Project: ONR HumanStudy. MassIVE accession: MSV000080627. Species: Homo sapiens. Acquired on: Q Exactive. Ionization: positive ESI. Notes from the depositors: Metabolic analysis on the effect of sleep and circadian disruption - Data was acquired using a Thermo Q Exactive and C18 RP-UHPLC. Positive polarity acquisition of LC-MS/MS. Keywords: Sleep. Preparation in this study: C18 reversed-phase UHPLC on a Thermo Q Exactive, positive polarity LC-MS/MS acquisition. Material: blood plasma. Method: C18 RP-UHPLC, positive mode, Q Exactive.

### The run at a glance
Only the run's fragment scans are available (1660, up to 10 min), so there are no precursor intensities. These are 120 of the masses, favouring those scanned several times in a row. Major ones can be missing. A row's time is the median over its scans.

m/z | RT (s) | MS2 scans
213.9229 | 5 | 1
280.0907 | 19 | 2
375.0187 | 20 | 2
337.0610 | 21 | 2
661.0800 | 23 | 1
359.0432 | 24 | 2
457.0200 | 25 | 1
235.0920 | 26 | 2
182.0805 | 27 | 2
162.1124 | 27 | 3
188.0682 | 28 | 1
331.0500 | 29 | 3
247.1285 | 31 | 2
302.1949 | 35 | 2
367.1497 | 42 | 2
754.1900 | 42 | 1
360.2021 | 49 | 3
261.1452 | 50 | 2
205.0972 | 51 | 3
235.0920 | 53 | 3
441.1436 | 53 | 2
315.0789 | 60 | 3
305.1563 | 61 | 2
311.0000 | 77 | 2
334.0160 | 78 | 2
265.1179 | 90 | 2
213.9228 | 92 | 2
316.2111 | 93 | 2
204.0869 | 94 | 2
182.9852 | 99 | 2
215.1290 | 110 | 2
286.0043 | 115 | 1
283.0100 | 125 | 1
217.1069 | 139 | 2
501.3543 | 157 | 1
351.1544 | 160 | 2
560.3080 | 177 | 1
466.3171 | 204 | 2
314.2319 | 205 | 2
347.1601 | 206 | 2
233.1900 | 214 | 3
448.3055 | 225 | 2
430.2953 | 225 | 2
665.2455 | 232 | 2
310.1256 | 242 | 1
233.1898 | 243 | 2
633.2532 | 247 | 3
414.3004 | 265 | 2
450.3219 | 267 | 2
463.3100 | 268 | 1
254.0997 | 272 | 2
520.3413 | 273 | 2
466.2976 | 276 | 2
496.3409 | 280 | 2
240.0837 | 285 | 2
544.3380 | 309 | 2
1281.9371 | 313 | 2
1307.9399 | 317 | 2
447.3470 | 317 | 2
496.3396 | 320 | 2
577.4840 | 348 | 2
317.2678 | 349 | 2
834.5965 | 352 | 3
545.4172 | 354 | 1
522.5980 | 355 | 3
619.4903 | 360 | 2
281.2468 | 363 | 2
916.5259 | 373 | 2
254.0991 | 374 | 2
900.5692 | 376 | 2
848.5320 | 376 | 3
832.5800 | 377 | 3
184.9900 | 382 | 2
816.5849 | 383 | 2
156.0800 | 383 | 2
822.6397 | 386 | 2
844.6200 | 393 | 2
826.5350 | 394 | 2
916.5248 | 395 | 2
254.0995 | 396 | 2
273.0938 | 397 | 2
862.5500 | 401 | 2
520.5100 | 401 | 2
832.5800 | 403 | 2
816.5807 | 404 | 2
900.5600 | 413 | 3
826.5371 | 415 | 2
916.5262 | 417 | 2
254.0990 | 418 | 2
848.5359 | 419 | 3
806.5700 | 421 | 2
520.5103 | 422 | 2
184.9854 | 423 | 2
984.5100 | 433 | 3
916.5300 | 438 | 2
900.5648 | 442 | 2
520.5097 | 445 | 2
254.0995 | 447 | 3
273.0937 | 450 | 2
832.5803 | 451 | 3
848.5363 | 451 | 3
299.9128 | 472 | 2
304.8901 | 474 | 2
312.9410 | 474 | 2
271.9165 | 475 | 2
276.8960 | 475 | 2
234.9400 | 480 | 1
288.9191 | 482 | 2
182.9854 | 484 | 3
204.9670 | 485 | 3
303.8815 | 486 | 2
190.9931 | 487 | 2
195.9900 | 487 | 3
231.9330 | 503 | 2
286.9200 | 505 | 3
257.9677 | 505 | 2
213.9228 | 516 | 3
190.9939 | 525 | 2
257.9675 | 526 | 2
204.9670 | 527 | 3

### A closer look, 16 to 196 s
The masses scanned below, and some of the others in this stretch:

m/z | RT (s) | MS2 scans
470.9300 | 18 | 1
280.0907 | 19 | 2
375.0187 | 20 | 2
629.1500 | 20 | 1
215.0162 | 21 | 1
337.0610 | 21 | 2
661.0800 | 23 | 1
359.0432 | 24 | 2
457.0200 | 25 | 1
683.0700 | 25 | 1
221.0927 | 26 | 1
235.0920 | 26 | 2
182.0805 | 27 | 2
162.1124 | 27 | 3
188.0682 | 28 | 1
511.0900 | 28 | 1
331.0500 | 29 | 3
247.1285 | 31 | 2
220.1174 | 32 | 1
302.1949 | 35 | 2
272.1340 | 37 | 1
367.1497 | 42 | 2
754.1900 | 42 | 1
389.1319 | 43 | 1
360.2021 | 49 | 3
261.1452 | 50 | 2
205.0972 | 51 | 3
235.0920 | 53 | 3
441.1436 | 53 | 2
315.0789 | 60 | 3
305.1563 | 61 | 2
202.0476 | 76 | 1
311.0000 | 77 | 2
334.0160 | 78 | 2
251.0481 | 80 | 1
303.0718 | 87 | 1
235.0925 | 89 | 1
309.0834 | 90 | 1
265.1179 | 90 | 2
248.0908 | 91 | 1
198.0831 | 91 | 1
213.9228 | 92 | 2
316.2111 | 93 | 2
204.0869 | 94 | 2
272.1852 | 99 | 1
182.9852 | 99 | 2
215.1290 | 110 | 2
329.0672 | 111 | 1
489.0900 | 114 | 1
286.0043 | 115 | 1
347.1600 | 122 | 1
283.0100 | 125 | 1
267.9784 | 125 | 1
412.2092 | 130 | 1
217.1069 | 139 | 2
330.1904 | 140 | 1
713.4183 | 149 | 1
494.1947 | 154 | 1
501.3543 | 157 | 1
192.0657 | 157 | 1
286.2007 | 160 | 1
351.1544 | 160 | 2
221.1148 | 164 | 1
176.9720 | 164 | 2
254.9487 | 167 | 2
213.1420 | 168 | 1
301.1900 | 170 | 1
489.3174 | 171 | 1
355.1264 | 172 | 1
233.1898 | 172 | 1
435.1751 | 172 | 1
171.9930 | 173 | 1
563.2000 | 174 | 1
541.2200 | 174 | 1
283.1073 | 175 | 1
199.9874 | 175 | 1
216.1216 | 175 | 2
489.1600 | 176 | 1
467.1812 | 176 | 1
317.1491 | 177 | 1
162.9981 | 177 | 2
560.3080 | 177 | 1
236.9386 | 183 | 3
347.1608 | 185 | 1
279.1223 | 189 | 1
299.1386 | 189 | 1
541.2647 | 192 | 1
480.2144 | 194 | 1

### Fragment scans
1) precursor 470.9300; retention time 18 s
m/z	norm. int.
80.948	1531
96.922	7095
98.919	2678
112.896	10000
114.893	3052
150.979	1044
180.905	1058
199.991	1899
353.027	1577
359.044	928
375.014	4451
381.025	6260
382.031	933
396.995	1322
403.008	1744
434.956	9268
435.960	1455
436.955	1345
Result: Reads as inorganic or metal-containing ion. Estimated probability 0.80.

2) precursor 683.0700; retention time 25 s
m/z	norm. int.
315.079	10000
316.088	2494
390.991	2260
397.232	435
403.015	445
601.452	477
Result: Tentative formulas, best first: C27H23O21+, score 0.14.

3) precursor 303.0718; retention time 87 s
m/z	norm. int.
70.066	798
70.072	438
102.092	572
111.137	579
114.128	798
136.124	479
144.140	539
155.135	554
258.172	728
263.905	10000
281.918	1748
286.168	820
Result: By mass alone: 102.092 C5H12NO+, 70.066 C4H8N+.

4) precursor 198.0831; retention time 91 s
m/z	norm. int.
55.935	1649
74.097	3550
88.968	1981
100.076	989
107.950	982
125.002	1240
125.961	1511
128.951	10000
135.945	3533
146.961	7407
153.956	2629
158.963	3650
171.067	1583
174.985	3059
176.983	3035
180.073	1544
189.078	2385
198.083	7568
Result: Neutral losses: H2O to 180.073. By mass alone: 74.097 C4H12N+.

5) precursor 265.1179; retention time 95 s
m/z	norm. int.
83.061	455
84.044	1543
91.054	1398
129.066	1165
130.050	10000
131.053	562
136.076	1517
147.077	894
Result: Putatively Phenylacetylglutamine (C13H16N2O4, [M+H]+): NC(=O)CCC(NC(=O)Cc1ccccc1)C(=O)O.
Peak formulas, by exact mass:
83.061 = C4H7N2+
84.044 = C4H6NO+
91.054 = C7H7+ benzyl/tropylium
129.066 = C5H9N2O2+
130.050 = C5H8NO3+ (piece *C(CCC(N)=O)C(=O)O)
136.076 = C8H10NO+ (piece *NC(=O)Cc1ccccc1)
147.077 = C5H11N2O3+ (piece *NC(CCC(N)=O)C(=O)O)

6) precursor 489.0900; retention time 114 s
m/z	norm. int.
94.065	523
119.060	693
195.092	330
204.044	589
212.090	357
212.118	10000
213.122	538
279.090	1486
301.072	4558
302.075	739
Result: By mass alone: 119.060 C7H7N2+, 94.065 C6H8N+.

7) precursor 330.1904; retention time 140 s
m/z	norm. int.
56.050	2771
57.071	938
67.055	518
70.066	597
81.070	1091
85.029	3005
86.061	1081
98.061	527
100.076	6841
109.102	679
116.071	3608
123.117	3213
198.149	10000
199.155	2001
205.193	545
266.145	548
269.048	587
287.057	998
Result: Tentative formulas, best first: C16H28NO6+, score 0.67. Assuming C16H28NO6+: fragment formulas: 198.149 C11H20NO2+, 123.117 C9H15+, 109.102 C8H13+, 85.029 C4H5O2+, 81.070 C6H9+, 67.055 C5H7+, 57.071 C4H9+. Neutral losses: C5H8O4 to 198.149.

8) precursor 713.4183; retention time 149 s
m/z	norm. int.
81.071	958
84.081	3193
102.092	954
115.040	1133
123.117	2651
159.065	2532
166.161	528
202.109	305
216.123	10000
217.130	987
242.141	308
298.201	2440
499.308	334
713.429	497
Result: Best ion formula, uncertain: C36H61N2O12+. Estimated probability 0.67.
Peak formulas, by exact mass:
81.071 = C6H9+
84.081 = C5H10N+
102.092 = C5H12NO+
123.117 = C9H15+
159.065 = C7H11O4+
216.123 = C10H18NO4+
298.201 = C16H28NO4+
713.429 = C36H61N2O12+ (precursor)

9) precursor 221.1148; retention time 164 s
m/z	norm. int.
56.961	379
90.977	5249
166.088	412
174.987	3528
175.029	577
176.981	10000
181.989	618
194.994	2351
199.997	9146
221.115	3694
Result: Best ion formula, uncertain: C11H18NaO3+. This ion alone may not settle the call. Some main peaks are unassigned, so the spectrum may be mixed.

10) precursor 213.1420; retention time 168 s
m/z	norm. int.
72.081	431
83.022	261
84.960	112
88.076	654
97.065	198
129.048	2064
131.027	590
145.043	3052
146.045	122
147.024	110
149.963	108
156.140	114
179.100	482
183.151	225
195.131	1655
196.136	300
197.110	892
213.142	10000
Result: Neutral losses: H2O to 195.131. By mass alone: 72.081 C4H10N+.

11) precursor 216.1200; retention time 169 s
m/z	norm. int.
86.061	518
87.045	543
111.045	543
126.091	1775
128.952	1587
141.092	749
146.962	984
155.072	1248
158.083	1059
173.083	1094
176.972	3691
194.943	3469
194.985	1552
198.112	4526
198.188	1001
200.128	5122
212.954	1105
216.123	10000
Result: Likely formula C10H17NO4 ([M+H]+, ion C10H18NO4+).

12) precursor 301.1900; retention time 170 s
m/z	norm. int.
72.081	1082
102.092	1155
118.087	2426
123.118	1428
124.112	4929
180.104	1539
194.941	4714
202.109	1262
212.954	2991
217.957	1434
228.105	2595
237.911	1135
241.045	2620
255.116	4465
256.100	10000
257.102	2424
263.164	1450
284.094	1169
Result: By mass alone: 124.112 C8H14N+, 123.118 C9H15+, 118.087 C5H12NO2+, 72.081 C4H10N+.

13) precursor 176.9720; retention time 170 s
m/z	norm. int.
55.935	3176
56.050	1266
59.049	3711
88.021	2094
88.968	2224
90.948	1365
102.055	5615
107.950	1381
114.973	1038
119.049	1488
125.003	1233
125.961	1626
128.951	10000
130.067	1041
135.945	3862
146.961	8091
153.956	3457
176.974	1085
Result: Reads as inorganic or metal-containing ion. Estimated probability 0.80.

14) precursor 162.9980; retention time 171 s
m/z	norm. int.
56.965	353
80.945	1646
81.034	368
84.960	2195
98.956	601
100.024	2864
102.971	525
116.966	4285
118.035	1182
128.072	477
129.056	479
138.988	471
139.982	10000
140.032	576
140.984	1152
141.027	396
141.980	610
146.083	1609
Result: Reads as inorganic or metal-containing ion. This scan alone may not settle the call. Estimated probability 0.78.

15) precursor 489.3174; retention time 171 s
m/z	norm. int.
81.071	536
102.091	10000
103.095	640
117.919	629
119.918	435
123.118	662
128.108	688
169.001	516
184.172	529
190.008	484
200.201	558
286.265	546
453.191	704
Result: By mass alone: 123.118 C9H15+, 81.071 C6H9+.

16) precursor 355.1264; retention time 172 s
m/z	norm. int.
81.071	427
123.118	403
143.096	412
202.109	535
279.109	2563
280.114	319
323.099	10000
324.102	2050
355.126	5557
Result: Likely formula C17H20N2O5 ([M+Na]+, ion C17H20N2NaO5+). Estimated probability 0.72.
Peak formulas, by exact mass:
81.071 = C6H9+
123.118 = C9H15+
279.109 = C15H16N2NaO2+ loss of C2H4O3
323.099 = C16H16N2NaO4+ loss of CH4O
355.126 = C17H20N2NaO5+ (precursor)

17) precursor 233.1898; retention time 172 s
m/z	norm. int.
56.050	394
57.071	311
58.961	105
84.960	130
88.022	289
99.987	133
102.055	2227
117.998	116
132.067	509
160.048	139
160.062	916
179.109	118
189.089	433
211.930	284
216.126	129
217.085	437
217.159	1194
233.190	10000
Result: Best ion formula, uncertain: C16H25O+. The call may need more than this one scan.

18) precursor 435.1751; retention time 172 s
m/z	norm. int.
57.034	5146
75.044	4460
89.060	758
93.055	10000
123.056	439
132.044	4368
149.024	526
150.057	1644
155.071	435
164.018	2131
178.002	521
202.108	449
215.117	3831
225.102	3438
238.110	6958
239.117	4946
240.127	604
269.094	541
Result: Likely formula C21H26N2O8 ([M+H]+, ion C21H27N2O8+). This scan alone may not settle the call. Estimated probability 0.78.
Peak formulas, by exact mass:
57.034 = C3H5O+
75.044 = C3H7O2+
89.060 = C4H9O2+
93.055 = C3H9O3+
123.056 = C6H7N2O+
132.044 = C8H6NO+
149.024 = C8H5O3+
164.018 = C4H6NO6+
202.108 = C9H16NO4+
215.117 = C13H15N2O+
225.102 = C14H13N2O+
238.110 = C15H14N2O+•
239.117 = C15H15N2O+
Ranked candidates for C21H26N2O8 [M+H]+:
16% O=C(Nc1ccc(Cc2ccc(NC(=O)OCC(O)CO)cc2)cc1)OCC(O)CO (in silico)
6% O=C(Nc1ccc(Cc2ccc(NC(=O)OC(CO)CO)cc2)cc1)OC(CO)CO
78% not listed

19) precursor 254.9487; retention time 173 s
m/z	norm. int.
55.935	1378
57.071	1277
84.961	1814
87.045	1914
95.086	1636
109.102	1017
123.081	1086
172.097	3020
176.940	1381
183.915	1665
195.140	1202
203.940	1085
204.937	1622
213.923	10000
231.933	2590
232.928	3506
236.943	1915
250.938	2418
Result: Reads as inorganic or metal-containing ion. Estimated probability 0.80.

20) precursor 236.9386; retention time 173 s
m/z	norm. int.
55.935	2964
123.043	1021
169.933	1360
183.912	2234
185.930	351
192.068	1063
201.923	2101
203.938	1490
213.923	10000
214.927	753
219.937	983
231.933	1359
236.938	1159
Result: Reads as inorganic or metal-containing ion. Estimated probability 0.80.

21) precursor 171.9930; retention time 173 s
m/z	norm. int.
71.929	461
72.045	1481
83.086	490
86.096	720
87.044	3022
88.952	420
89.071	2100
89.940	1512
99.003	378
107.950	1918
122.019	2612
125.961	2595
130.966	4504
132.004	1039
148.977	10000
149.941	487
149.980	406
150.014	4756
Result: Reads as inorganic or metal-containing ion. Estimated probability 0.80.

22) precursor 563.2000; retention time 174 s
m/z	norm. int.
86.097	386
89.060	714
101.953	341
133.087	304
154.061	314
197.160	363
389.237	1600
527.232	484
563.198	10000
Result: By mass alone: 154.061 C6H8N3O2+, 89.060 C4H9O2+, 86.097 C5H12N+.

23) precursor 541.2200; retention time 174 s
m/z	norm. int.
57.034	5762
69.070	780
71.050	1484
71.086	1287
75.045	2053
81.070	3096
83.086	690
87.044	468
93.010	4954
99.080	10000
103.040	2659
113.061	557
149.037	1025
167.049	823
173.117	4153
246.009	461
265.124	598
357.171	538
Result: By mass alone: 113.061 C6H9O2+, 103.040 C4H7O3+, 83.086 C6H11+, 81.070 C6H9+, 75.045 C3H7O2+, 71.086 C5H11+, 71.050 C4H7O+, 69.070 C5H9+, 57.034 C3H5O+.

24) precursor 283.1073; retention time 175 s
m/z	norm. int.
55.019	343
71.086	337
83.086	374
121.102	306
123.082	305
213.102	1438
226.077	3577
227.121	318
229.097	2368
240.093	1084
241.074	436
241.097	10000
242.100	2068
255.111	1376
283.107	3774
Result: Best ion formula, uncertain: C16H15N2O3+. This ion alone may not settle the call. Estimated probability 0.85.
Peak formulas, by exact mass:
213.102 = C13H13N2O+ loss of C3H2O2
229.097 = C13H13N2O2+ loss of C3H2O
241.097 = C14H13N2O2+ loss of C2H2O
255.111 = C15H15N2O2+ loss of CO
283.107 = C16H15N2O3+ (precursor)

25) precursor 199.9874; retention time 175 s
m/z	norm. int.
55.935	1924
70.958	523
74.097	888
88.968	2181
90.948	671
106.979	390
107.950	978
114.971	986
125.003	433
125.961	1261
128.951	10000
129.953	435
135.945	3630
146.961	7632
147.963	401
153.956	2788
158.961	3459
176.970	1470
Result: Reads as inorganic or metal-containing ion. Estimated probability 0.80.

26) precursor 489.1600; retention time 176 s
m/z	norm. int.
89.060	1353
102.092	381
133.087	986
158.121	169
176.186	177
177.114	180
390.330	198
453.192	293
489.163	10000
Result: By mass alone: 102.092 C5H12NO+, 89.060 C4H9O2+.

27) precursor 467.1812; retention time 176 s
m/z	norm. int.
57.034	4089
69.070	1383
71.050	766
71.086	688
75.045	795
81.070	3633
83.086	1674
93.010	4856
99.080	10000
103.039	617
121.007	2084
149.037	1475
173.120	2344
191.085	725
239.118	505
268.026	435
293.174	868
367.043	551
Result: By mass alone: 103.039 C4H7O3+, 83.086 C6H11+, 81.070 C6H9+, 75.045 C3H7O2+, 71.086 C5H11+, 71.050 C4H7O+, 69.070 C5H9+, 57.034 C3H5O+.

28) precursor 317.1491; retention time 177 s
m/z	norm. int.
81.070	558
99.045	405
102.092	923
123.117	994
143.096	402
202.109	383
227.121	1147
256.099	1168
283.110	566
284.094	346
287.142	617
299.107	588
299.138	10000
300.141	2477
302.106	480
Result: Best ion formula, uncertain: C17H21N2O4+. Estimated probability 0.53.
Peak formulas, by exact mass:
81.070 = C6H9+
99.045 = C5H7O2+
102.092 = C5H12NO+
123.117 = C9H15+
299.138 = C17H19N2O3+ loss of H2O

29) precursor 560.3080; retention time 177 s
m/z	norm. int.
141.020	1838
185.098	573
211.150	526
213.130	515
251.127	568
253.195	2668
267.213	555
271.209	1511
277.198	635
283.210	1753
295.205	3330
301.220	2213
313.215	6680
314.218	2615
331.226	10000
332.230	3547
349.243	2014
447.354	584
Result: The ion is C27H46NO11+. This scan alone may not settle the call.

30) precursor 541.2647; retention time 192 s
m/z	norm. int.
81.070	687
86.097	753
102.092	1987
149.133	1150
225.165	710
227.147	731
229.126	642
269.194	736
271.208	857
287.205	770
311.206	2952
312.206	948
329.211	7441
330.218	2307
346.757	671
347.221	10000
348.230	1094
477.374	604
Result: Best ion formula, uncertain: C27H41O11+. This ion alone may not settle the call. Estimated probability 0.66.
Peak formulas, by exact mass:
81.070 = C6H9+
149.133 = C11H17+
225.165 = C17H21+
311.206 = C14H31O7+
329.211 = C21H29O3+
330.218 = C21H30O3+•
347.221 = C21H31O4+
348.230 = C21H32O4+•

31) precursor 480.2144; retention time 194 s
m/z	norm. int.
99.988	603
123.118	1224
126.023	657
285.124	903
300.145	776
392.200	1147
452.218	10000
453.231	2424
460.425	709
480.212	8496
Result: Tentative formulas, best first: C24H35NO7P+, score 0.12. Neutral losses: CO to 452.218.

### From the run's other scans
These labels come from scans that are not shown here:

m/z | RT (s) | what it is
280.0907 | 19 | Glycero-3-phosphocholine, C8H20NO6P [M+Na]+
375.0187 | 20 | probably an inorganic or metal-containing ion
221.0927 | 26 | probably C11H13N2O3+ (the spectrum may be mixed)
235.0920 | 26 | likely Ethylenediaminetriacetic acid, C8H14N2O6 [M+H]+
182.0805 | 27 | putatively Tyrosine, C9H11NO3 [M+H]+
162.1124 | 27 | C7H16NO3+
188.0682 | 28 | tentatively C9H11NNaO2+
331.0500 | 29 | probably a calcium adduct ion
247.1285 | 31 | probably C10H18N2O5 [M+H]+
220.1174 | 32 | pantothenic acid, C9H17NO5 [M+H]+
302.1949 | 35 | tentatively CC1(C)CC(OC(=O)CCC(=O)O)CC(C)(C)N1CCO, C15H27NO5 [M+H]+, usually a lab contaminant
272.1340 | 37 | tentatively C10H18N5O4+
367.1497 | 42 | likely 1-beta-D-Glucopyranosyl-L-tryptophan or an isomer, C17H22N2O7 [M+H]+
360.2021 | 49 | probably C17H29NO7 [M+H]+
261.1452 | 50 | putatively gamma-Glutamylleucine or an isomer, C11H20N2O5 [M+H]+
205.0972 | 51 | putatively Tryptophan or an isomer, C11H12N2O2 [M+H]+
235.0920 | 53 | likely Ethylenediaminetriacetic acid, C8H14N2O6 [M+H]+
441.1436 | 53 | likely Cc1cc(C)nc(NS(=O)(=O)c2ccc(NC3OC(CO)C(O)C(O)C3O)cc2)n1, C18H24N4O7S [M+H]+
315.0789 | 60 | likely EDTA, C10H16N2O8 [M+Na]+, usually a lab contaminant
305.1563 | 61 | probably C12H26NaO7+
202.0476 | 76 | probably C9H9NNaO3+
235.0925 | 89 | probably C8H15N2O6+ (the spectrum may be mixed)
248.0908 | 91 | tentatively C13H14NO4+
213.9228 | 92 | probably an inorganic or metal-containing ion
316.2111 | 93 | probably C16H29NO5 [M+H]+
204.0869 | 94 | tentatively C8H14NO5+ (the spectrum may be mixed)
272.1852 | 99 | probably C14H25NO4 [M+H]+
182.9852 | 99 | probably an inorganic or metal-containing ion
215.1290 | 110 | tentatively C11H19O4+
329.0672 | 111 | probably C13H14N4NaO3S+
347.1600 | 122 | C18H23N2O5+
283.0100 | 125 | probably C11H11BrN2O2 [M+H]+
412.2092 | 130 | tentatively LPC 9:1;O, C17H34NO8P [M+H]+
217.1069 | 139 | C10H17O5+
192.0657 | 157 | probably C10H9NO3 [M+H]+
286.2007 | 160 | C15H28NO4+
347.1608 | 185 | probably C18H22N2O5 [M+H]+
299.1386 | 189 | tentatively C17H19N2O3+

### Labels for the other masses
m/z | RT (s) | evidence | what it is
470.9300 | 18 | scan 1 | probably an inorganic or metal-containing ion
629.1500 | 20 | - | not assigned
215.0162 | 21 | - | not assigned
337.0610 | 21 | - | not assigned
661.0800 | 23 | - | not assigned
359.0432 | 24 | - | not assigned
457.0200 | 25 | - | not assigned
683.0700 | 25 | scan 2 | not assigned
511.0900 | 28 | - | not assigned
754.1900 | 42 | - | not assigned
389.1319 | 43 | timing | probably [M+Na]+ of the molecule that gives 367.1497 (likely 1-beta-D-Glucopyranosyl-L-tryptophan or an isomer)
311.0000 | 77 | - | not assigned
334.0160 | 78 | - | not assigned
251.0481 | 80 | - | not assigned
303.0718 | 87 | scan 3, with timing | probably [M+K]+ of the molecule that gives 265.1179 (putatively Phenylacetylglutamine)
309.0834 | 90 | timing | probably [M+2Na-H]+ of the molecule that gives 265.1179 (putatively Phenylacetylglutamine)
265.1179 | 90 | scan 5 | putatively Phenylacetylglutamine, C13H16N2O4 [M+H]+
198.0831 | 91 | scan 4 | not assigned
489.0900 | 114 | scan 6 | not assigned
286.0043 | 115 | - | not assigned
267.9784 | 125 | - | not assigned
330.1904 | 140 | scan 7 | not assigned
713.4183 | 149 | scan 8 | tentatively C36H61N2O12+
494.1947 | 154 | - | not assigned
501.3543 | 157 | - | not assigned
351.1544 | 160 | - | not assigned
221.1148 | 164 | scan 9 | tentatively C11H18NaO3+ (the spectrum may be mixed)
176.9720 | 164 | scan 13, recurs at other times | probably an inorganic or metal-containing ion (perhaps background, or a peak's tail)
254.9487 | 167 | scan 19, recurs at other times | probably an inorganic or metal-containing ion (perhaps background, or a peak's tail)
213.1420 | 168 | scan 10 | not assigned
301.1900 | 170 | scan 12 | not assigned
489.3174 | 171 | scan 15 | not assigned
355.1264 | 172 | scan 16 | probably C17H20N2O5 [M+Na]+
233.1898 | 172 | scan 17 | tentatively C16H25O+
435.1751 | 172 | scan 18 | probably C21H26N2O8 [M+H]+
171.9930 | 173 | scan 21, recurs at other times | probably an inorganic or metal-containing ion (perhaps background, or a peak's tail)
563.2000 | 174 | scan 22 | not assigned
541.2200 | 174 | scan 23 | not assigned
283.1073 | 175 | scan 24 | tentatively C16H15N2O3+
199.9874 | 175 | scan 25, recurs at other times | probably an inorganic or metal-containing ion (perhaps background, or a peak's tail)
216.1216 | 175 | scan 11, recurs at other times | probably C10H17NO4 [M+H]+ (perhaps background, or a peak's tail)
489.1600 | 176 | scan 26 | not assigned
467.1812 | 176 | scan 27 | not assigned
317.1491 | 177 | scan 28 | tentatively C17H21N2O4+
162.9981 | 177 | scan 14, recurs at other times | probably an inorganic or metal-containing ion (perhaps background, or a peak's tail)
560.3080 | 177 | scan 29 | probably C27H46NO11+
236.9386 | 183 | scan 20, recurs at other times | probably an inorganic or metal-containing ion (perhaps background, or a peak's tail)
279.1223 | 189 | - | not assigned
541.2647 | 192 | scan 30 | tentatively C27H41O11+
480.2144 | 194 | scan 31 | not assigned

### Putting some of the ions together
- At 42 s, 2 masses probably come from one molecule, likely 1-beta-D-Glucopyranosyl-L-tryptophan or an isomer (C17H22N2O7): 367.1497 [M+H]+ and 389.1319 [M+Na]+.
- At 90 s, 3 masses probably come from one molecule, putatively Phenylacetylglutamine (C13H16N2O4): 265.1179 [M+H]+, 303.0718 [M+K]+ and 309.0834 [M+2Na-H]+.